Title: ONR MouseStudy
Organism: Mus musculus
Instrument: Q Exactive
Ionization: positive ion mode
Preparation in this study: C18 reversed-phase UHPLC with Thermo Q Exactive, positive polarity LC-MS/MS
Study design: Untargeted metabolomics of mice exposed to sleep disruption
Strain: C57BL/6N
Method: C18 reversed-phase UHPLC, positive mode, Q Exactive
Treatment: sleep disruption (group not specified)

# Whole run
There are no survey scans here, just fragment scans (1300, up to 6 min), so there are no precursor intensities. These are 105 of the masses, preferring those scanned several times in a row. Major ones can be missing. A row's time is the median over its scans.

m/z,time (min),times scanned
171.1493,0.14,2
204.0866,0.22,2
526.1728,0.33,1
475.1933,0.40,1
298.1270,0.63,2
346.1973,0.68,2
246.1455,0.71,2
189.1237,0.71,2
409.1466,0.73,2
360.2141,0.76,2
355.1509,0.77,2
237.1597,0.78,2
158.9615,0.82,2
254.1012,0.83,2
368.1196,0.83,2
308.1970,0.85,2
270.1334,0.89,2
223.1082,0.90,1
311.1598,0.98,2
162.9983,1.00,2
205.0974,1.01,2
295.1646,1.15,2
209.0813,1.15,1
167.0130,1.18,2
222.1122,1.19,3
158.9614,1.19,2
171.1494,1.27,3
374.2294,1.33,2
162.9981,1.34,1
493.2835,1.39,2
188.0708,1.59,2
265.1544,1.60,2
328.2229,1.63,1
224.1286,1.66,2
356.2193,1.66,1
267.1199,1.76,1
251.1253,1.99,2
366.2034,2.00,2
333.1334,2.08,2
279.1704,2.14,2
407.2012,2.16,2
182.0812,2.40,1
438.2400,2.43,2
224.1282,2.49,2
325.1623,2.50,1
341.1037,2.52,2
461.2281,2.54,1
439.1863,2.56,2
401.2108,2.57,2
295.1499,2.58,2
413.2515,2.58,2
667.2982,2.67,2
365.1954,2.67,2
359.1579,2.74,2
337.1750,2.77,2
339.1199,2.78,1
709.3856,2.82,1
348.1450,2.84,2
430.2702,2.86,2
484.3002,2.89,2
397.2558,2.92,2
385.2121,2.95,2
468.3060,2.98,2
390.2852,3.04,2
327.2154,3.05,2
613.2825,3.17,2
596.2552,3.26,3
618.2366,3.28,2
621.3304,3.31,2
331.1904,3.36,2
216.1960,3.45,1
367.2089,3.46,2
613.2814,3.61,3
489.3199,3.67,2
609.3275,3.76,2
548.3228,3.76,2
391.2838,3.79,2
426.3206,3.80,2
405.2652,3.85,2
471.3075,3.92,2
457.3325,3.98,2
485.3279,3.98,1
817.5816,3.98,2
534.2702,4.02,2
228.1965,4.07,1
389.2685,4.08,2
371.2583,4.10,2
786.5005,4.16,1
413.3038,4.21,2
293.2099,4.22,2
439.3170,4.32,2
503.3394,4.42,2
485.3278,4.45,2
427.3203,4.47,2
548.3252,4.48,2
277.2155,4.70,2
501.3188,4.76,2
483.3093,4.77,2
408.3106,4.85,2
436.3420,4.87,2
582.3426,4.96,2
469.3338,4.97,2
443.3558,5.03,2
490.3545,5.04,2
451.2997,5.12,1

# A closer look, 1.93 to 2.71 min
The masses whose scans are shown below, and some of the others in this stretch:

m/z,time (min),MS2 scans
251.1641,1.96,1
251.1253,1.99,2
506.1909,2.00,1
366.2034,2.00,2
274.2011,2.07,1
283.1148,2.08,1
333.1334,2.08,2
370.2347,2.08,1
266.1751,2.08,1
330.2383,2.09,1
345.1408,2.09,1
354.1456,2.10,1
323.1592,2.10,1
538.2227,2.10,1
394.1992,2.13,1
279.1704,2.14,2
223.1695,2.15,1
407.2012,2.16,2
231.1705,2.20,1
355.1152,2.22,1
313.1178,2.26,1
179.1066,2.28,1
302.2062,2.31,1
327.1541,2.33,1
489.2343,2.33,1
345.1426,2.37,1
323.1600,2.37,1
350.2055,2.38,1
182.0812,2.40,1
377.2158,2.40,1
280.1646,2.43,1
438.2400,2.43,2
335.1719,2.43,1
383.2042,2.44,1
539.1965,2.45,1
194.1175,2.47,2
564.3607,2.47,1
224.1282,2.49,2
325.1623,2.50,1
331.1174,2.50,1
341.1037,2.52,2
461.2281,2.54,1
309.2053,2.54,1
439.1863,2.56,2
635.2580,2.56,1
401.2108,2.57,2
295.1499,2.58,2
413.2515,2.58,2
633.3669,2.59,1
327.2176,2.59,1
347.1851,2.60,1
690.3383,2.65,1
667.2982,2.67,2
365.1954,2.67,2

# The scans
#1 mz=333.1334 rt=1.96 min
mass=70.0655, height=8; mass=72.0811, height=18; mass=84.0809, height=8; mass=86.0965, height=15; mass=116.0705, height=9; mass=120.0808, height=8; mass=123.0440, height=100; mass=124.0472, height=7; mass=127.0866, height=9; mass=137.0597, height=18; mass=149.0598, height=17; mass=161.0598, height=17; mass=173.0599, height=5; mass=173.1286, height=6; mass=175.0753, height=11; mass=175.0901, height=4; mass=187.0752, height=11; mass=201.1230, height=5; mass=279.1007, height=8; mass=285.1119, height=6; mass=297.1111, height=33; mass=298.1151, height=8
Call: Candidate ion formulas, none certain: C10H27N2O6P2+, score 0.25. Neutral losses: C6H10O4 to 187.0752. Low-mass fragments fit 120.0808 C8H10N+, 116.0705 C5H10NO2+, 86.0965 C5H12N+, 84.0809 C5H10N+, 72.0811 C4H10N+, 70.0655 C4H8N+. Often a marker: 86.0965 (leucine or isoleucine immonium); isomers are possible.

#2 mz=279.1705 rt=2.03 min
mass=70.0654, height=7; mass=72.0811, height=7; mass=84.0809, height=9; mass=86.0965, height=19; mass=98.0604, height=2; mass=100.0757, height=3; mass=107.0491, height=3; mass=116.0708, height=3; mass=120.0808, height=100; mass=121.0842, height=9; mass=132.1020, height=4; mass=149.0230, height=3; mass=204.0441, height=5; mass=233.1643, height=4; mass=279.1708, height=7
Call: Tentatively H-Leu-Phe-OH, CC(C)CC(N)C(=O)NC(Cc1ccccc1)C(=O)O or a related isomer (C15H22N2O3, [M+H]+). Likely class: Carboxylic acids and derivatives.
Candidates for C15H22N2O3 [M+H]+, with the chance of each: 0.22 H-Leu-Phe-OH, CC(C)CC(N)C(=O)NC(Cc1ccccc1)C(=O)O | 0.11 Phenylalanylisoleucine, CCC(C)C(NC(=O)C(N)Cc1ccccc1)C(=O)O | 0.08 H-Ile-Phe, CCC(C)C(N)C(=O)NC(Cc1ccccc1)C(=O)O | 0.03 H-Phe-Leu-OH, CC(C)CC(NC(=O)C(N)Cc1ccccc1)C(=O)O | 0.56 none of these
Peak formulas, by exact mass: 70.0654 = C4H8N+ | 72.0811 = C4H10N+ | 84.0809 = C5H10N+ | 86.0965 = C5H12N+ | 120.0808 = C8H10N+ | 132.1020 = C6H14NO2+ | 279.1708 = C15H23N2O3+ precursor

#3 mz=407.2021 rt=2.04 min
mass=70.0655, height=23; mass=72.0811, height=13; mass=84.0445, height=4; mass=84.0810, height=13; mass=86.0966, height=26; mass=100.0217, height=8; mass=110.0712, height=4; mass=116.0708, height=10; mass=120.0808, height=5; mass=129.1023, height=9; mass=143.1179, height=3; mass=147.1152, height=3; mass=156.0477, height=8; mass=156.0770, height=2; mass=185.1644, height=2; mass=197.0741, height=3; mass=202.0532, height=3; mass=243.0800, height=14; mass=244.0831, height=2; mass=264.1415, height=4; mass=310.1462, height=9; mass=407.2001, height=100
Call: Low-mass fragments fit 120.0808 C8H10N+, 116.0708 C5H10NO2+, 110.0712 C5H8N3+, 86.0966 C5H12N+, 84.0810 C5H10N+, 84.0445 C4H6NO+, 72.0811 C4H10N+, 70.0655 C4H8N+. Often a marker: 120.0808 (phenylalanine immonium), 110.0712 (histidine immonium), 86.0966 (leucine or isoleucine immonium); isomers are possible.

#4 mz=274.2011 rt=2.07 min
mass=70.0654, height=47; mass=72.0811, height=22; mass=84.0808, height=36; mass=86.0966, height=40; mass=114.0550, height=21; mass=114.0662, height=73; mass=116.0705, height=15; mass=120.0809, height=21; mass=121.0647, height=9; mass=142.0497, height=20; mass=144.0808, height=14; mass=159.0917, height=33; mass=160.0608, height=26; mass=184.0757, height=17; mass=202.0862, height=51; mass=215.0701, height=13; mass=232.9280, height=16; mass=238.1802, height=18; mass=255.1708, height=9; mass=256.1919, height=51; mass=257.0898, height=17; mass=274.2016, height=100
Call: Likely formula C14H27NO4 ([M+H]+, ion C14H28NO4+).
Peak formulas, by exact mass: 70.0654 = C4H8N+ | 72.0811 = C4H10N+ | 84.0808 = C5H10N+ | 86.0966 = C5H12N+ | 114.0550 = C5H8NO2+ | 120.0809 = C8H10N+ | 121.0647 = C8H9O+ | 142.0497 = C6H8NO3+ | 144.0808 = C10H10N+ | 160.0608 = C6H10NO4+ | 238.1802 = C14H24NO2+ | 256.1919 = C14H26NO3+ | 274.2016 = C14H28NO4+ precursor

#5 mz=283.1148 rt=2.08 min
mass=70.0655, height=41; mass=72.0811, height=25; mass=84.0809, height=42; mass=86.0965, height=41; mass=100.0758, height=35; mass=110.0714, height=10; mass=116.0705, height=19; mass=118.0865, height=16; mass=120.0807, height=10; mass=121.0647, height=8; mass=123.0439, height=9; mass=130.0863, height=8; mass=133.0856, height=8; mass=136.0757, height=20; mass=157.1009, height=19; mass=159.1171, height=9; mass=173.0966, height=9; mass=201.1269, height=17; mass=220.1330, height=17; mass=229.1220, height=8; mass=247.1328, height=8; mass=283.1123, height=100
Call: Low-mass fragments fit 159.1171 C12H15+, 157.1009 C12H13+, 120.0807 C8H10N+, 118.0865 C5H12NO2+, 116.0705 C5H10NO2+, 86.0965 C5H12N+, 84.0809 C5H10N+, 72.0811 C4H10N+, 70.0655 C4H8N+. Often a marker: 120.0807 (phenylalanine immonium), 86.0965 (leucine or isoleucine immonium), 84.0809 (lysine or pipecolate immonium); isomers are possible.

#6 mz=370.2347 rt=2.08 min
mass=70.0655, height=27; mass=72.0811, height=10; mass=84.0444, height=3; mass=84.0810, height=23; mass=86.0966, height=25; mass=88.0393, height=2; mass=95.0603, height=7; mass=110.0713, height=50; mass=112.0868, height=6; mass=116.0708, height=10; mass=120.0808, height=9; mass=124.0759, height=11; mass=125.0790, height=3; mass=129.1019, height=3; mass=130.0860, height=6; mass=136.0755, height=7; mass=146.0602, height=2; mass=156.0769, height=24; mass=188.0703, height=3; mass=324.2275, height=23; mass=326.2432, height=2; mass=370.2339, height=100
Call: Best ion formula, uncertain: C18H32N3O5+. A better scan would help confirm this.
Peak formulas, by exact mass: 70.0655 = C4H8N+ | 72.0811 = C4H10N+ | 84.0444 = C4H6NO+ | 84.0810 = C5H10N+ | 86.0966 = C5H12N+ | 88.0393 = C3H6NO2+ | 95.0603 = C5H7N2+ | 110.0713 = C5H8N3+ | 112.0868 = C5H10N3+ | 116.0708 = C5H10NO2+ | 120.0808 = C8H10N+ | 124.0759 = C7H10NO+ | 129.1019 = C6H13N2O+ | 130.0860 = C6H12NO2+ | 136.0755 = C8H10NO+ | 146.0602 = C9H8NO+ | 156.0769 = C6H10N3O2+ | 188.0703 = C11H10NO2+ | 324.2275 = C17H30N3O3+ | 326.2432 = C17H32N3O3+ | 370.2339 = C18H32N3O5+ precursor

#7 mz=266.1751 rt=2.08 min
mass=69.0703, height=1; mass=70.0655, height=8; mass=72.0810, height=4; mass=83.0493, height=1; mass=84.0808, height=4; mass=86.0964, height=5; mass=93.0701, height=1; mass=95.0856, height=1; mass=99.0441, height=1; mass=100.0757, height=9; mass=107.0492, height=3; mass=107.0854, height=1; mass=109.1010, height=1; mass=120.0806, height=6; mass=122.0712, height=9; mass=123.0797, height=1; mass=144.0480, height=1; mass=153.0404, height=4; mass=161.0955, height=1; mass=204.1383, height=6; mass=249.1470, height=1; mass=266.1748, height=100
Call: The ion is C15H24NO3+.
Peak formulas, by exact mass: 69.0703 = C5H9+ | 83.0493 = C5H7O+ | 93.0701 = C7H9+ | 95.0856 = C7H11+ | 99.0441 = C5H7O2+ | 107.0492 = C7H7O+ | 107.0854 = C8H11+ | 109.1010 = C8H13+ | 123.0797 = C8H11O+ | 161.0955 = C11H13O+ | 204.1383 = C13H18NO+ | 266.1748 = C15H24NO3+ precursor

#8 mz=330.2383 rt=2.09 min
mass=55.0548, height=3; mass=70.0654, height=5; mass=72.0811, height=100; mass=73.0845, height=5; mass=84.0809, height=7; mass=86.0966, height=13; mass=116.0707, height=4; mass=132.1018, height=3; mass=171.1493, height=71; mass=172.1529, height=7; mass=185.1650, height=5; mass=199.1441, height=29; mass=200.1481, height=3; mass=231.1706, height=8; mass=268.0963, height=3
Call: Likely formula C16H31N3O4 ([M+H]+, ion C16H32N3O4+).
Candidates for C16H31N3O4 [M+H]+, with the chance of each: 0.29 Val-Val-Leu, CC(C)CC(NC(=O)C(NC(=O)C(N)C(C)C)C(C)C)C(=O)O | 0.18 Val-Val-Ile, CCC(C)C(NC(=O)C(NC(=O)C(N)C(C)C)C(C)C)C(=O)O | 0.53 none of these
Peak formulas, by exact mass: 70.0654 = C4H8N+ | 72.0811 = C4H10N+ | 84.0809 = C5H10N+ | 86.0966 = C5H12N+ | 171.1493 = C9H19N2O+ | 185.1650 = C10H21N2O+ | 199.1441 = C10H19N2O2+ | 231.1706 = C11H23N2O3+

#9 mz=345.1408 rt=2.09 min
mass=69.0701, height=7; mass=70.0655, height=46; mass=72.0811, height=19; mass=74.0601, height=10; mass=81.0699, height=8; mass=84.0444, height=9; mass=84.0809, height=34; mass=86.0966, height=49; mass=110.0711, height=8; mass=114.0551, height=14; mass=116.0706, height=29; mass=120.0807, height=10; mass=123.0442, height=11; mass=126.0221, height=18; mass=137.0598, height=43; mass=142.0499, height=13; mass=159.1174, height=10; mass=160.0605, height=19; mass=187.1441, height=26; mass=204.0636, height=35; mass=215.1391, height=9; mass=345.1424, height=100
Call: Best ion formula, uncertain: C16H22N2NaO5+. Another ion of the same compound would help confirm this.
Peak formulas, by exact mass: 69.0701 = C5H9+ | 70.0655 = C4H8N+ | 72.0811 = C4H10N+ | 74.0601 = C3H8NO+ | 81.0699 = C6H9+ | 84.0444 = C4H6NO+ | 84.0809 = C5H10N+ | 86.0966 = C5H12N+ | 114.0551 = C5H8NO2+ | 116.0706 = C5H10NO2+ | 120.0807 = C8H10N+ | 123.0442 = C7H7O2+ | 137.0598 = C8H9O2+ | 142.0499 = C6H8NO3+ | 159.1174 = C12H15+ | 160.0605 = C6H10NO4+ | 187.1441 = C9H19N2O2+ | 204.0636 = C9H11NNaO3+ | 215.1391 = C10H19N2O3+ | 345.1424 = C16H22N2NaO5+ precursor

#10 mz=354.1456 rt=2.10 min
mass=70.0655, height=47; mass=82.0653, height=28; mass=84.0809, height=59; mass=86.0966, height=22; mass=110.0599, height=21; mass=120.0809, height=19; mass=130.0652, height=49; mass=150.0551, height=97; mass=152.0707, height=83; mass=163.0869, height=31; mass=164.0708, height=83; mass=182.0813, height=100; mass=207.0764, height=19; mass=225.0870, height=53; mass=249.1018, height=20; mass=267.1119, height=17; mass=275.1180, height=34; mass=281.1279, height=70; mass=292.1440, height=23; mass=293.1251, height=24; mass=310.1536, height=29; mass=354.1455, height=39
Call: Tentatively Cc1ncc(CO)c(C2NC(C(=O)O)Cc3c2[nH]c2ccccc32)c1O (C19H19N3O4, [M+H]+).
Candidates for C19H19N3O4 [M+H]+, with the chance of each: 0.53 Cc1ncc(CO)c(C2NC(C(=O)O)Cc3c2[nH]c2ccccc32)c1O | 0.47 none of these
Peak formulas, by exact mass: 70.0655 = C4H8N+ | 82.0653 = C5H8N+ | 84.0809 = C5H10N+ | 86.0966 = C5H12N+ | 110.0599 = C6H8NO+ | 120.0809 = C8H10N+ | 130.0652 = C9H8N+ | 150.0551 = C8H8NO2+ | 152.0707 = C8H10NO2+ | 163.0869 = C9H11N2O+ | 164.0708 = C9H10NO2+ | 182.0813 = C9H12NO3+ | 207.0764 = C10H11N2O3+ | 225.0870 = C10H13N2O4+ | 249.1018 = C16H13N2O+ | 267.1119 = C16H15N2O2+ | 275.1180 = C18H15N2O+ | 281.1279 = C17H17N2O2+ | 292.1440 = C18H18N3O+ | 310.1536 = C18H20N3O2+ | 354.1455 = C19H20N3O4+ precursor

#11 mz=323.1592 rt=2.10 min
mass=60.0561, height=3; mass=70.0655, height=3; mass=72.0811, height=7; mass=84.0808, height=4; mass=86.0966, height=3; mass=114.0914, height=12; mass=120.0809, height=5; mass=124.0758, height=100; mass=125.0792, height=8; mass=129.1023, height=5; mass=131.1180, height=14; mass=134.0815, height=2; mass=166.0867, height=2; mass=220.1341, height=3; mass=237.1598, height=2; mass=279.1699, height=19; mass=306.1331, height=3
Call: Best ion formula, uncertain: C16H23N2O5+.
Peak formulas, by exact mass: 72.0811 = C4H10N+ | 114.0914 = C6H12NO+ | 120.0809 = C8H10N+ | 124.0758 = C7H10NO+ | 129.1023 = C6H13N2O+ | 131.1180 = C6H15N2O+ | 279.1699 = C15H23N2O3+

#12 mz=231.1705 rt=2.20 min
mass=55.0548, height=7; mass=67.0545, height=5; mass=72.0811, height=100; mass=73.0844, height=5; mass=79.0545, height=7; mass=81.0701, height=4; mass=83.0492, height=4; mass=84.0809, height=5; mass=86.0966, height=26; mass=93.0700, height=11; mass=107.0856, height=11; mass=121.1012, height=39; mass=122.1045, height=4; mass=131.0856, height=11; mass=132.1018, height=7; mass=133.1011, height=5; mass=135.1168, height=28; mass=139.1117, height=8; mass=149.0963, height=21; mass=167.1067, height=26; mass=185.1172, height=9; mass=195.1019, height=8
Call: Likely formula C11H22N2O3 ([M+H]+, ion C11H23N2O3+). Likely class: Carboxylic acids and derivatives.
Candidates for C11H22N2O3 [M+H]+, with the chance of each: 0.07 Valylleucine, CC(C)CC(NC(=O)C(N)C(C)C)C(=O)O | 0.07 ValylIsoleucine, CCC(C)C(NC(=O)C(N)C(C)C)C(=O)O | 0.86 none of these
Peak formulas, by exact mass: 55.0548 = C4H7+ | 67.0545 = C5H7+ | 72.0811 = C4H10N+ | 79.0545 = C6H7+ | 81.0701 = C6H9+ | 84.0809 = C5H10N+ | 86.0966 = C5H12N+ | 93.0700 = C7H9+ | 107.0856 = C8H11+ | 131.0856 = C10H11+ | 132.1018 = C6H14NO2+ | 135.1168 = C10H15+ | 139.1117 = C9H15O+ | 149.0963 = C10H13O+ | 167.1067 = C10H15O2+ | 185.1172 = C10H17O3+

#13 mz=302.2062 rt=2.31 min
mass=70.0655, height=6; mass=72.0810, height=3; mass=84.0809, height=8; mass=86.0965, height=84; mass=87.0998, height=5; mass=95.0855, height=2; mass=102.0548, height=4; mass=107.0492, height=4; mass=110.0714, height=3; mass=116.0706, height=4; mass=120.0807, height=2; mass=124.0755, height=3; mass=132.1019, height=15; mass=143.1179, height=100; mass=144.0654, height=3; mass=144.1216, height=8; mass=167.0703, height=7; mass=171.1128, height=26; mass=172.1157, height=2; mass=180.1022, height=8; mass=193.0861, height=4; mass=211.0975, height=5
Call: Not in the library, but it fragments like ValylIsoleucine (CCC(C)C(NC(=O)C(N)C(C)C)C(=O)O) offset by +71.0371 = +C3H5NO. Formula C14H27N3O4, [M+H]+. Treat the relationship as a lead only.
Peak formulas, by exact mass: 70.0655 = C4H8N+ | 72.0810 = C4H10N+ | 84.0809 = C5H10N+ | 86.0965 = C5H12N+ | 116.0706 = C5H10NO2+ | 132.1019 = C6H14NO2+ | 143.1179 = C7H15N2O+

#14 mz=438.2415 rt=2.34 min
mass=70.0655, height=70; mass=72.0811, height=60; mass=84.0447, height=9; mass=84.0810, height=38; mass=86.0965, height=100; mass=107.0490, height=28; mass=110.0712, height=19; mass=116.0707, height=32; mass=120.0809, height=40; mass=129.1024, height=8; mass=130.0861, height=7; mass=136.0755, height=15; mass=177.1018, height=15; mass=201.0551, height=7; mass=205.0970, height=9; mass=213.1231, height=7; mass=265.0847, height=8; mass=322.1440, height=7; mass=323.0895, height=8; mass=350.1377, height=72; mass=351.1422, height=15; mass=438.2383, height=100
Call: Best ion formula, uncertain: C25H32N3O4+. A better scan would help confirm this.
Candidates for C25H31N3O4 [M+H]+, with the chance of each: 0.10 Lunarine, O=C1CCC23C=CC(=O)NCCCCNCCCNC(=O)C=Cc4ccc(c2c4)OC3C1 | 0.08 Dicoumaroyl Spermidine, O=C(C=Cc1ccc(O)cc1)NCCCCNCCCNC(=O)C=Cc1ccc(O)cc1 | 0.82 none of these
Peak formulas, by exact mass: 70.0655 = C4H8N+ | 72.0811 = C4H10N+ | 84.0447 = C4H6NO+ | 84.0810 = C5H10N+ | 86.0965 = C5H12N+ | 107.0490 = C7H7O+ | 110.0712 = C5H8N3+ | 116.0707 = C5H10NO2+ | 120.0809 = C8H10N+ | 129.1024 = C6H13N2O+ | 130.0861 = C6H12NO2+ | 136.0755 = C8H10NO+ | 177.1018 = C10H13N2O+ | 201.0551 = C12H9O3+ | 205.0970 = C11H13N2O2+ | 213.1231 = C10H17N2O3+ | 322.1440 = C20H20NO3+ | 350.1377 = C21H20NO4+ | 438.2383 = C25H32N3O4+ precursor

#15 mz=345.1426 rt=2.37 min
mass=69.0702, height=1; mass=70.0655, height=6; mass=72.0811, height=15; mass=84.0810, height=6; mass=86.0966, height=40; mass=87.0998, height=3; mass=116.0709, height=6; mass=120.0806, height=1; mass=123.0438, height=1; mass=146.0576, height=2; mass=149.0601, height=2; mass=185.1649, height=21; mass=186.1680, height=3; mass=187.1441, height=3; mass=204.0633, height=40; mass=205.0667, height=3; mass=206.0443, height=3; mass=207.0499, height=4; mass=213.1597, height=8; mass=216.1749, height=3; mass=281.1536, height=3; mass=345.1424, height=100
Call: Best ion formula, uncertain: C18H21N2O5+. Another ion of the same compound would help confirm this.
Peak formulas, by exact mass: 70.0655 = C4H8N+ | 72.0811 = C4H10N+ | 84.0810 = C5H10N+ | 86.0966 = C5H12N+ | 116.0709 = C5H10NO2+ | 149.0601 = C9H9O2+ | 206.0443 = C10H8NO4+ | 345.1424 = C18H21N2O5+ precursor

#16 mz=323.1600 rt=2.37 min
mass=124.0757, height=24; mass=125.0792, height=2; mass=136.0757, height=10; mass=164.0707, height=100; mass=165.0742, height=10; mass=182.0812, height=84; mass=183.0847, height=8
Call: Best ion formula, uncertain: C16H23N2O5+.
Peak formulas, by exact mass: 124.0757 = C7H10NO+ | 136.0757 = C8H10NO+ | 164.0707 = C9H10NO2+ | 182.0812 = C9H12NO3+

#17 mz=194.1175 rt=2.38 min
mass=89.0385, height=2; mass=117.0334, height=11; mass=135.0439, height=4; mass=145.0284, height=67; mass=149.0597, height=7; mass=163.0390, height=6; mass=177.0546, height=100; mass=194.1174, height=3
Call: The ion is C11H16NO2+. A better scan would help confirm this. Much of the strong signal is not assigned to this ion.

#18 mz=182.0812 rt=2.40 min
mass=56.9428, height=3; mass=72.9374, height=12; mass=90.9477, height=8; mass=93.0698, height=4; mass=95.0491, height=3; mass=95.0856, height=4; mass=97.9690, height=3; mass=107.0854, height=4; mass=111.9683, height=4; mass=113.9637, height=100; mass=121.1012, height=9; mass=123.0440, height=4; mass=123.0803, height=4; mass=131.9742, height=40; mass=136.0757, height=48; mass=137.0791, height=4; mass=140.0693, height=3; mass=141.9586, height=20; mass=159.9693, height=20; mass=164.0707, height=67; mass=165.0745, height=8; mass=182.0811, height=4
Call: Best ion formula, uncertain: C9H12NO3+. Much of the strong signal is not assigned to this ion.

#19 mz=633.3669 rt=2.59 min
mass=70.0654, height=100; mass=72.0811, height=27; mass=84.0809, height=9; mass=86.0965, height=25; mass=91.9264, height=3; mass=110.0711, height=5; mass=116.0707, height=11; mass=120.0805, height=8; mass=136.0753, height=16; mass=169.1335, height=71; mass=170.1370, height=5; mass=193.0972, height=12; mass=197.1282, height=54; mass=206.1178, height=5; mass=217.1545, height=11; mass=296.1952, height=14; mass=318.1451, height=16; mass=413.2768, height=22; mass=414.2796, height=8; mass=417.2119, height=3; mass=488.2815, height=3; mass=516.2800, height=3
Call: Low-mass fragments fit 120.0805 C8H10N+, 116.0707 C5H10NO2+, 86.0965 C5H12N+, 84.0809 C5H10N+, 72.0811 C4H10N+, 70.0654 C4H8N+. Often a marker: 86.0965 (leucine or isoleucine immonium), 70.0654 (proline immonium); isomers are possible.

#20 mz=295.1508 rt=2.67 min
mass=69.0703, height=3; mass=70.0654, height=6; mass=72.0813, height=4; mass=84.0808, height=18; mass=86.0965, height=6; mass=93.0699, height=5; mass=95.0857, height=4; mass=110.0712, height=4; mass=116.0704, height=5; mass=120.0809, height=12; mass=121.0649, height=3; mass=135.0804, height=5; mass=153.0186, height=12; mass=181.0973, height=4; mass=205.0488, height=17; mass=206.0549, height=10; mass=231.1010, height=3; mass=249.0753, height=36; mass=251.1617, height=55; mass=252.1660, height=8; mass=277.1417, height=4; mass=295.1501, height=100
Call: Neutral losses: CO2 to 251.1617. Low-mass fragments fit 116.0704 C5H10NO2+, 95.0857 C7H11+, 93.0699 C7H9+, 86.0965 C5H12N+, 84.0808 C5H10N+, 72.0813 C4H10N+, 70.0654 C4H8N+, 69.0703 C5H9+. Often a marker: 84.0808 (lysine or pipecolate immonium); isomers are possible.

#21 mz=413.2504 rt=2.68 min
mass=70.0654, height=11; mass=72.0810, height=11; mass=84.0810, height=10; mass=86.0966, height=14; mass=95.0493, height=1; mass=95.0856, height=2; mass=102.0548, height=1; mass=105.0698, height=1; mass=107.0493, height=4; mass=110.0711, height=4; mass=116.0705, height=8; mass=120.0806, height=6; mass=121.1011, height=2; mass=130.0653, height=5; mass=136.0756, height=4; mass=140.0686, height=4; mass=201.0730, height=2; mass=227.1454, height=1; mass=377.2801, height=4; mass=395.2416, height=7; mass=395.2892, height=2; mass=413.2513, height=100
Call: Candidate ion formulas, none certain: C18H33N6O5+, score 0.34. Neutral losses: H2O to 395.2416. Low-mass fragments fit 130.0653 C9H8N+, 120.0806 C8H10N+, 116.0705 C5H10NO2+, 110.0711 C5H8N3+, 107.0493 C7H7O+, 105.0698 C8H9+, 102.0548 C4H8NO2+, 95.0856 C7H11+, 95.0493 C6H7O+, 86.0966 C5H12N+, 84.0810 C5H10N+, 72.0810 C4H10N+, 70.0654 C4H8N+. Often a marker: 130.0653 (indole methylene), 120.0806 (phenylalanine immonium), 110.0711 (histidine immonium); isomers are possible.

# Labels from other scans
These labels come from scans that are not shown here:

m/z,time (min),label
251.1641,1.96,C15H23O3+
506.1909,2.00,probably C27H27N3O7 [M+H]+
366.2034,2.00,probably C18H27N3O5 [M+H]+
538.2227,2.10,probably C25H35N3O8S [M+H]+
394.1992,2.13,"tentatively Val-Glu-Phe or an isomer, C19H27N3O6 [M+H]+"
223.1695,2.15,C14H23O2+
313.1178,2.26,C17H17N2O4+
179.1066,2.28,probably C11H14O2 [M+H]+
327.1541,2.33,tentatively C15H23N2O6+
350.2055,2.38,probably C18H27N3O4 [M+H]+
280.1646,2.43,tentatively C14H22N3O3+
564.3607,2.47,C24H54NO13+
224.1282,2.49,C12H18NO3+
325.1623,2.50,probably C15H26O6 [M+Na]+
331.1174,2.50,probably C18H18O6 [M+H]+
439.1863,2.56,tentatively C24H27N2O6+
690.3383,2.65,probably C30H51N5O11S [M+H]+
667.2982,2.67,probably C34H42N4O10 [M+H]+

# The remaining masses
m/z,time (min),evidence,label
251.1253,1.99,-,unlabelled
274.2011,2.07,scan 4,probably C14H27NO4 [M+H]+
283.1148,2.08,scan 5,unlabelled
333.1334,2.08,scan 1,unlabelled
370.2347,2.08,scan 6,tentatively C18H32N3O5+
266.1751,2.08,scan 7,C15H24NO3+
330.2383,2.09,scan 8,probably C16H31N3O4 [M+H]+
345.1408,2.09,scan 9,tentatively C16H22N2NaO5+
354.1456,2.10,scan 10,"tentatively Cc1ncc(CO)c(C2NC(C(=O)O)Cc3c2[nH]c2ccccc32)c1O, C19H19N3O4 [M+H]+"
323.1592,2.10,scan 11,tentatively C16H23N2O5+
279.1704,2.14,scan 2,"tentatively H-Leu-Phe-OH or an isomer, C15H22N2O3 [M+H]+"
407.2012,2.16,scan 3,unlabelled
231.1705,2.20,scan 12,probably C11H22N2O3 [M+H]+
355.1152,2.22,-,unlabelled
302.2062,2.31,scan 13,probably C14H27N3O4 [M+H]+
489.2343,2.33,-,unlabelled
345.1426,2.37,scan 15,tentatively C18H21N2O5+
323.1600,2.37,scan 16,tentatively C16H23N2O5+
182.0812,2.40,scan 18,tentatively C9H12NO3+ (the spectrum may be mixed)
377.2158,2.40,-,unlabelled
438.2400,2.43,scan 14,tentatively C25H32N3O4+
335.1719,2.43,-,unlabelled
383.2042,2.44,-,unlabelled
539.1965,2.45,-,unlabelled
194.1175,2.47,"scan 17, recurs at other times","probably C11H16NO2+ (the spectrum may be mixed) (perhaps background, or a peak's tail)"
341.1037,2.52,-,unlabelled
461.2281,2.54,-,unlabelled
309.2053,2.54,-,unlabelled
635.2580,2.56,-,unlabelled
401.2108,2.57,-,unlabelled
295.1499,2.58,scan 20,unlabelled
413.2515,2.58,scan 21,unlabelled
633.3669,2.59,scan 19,unlabelled
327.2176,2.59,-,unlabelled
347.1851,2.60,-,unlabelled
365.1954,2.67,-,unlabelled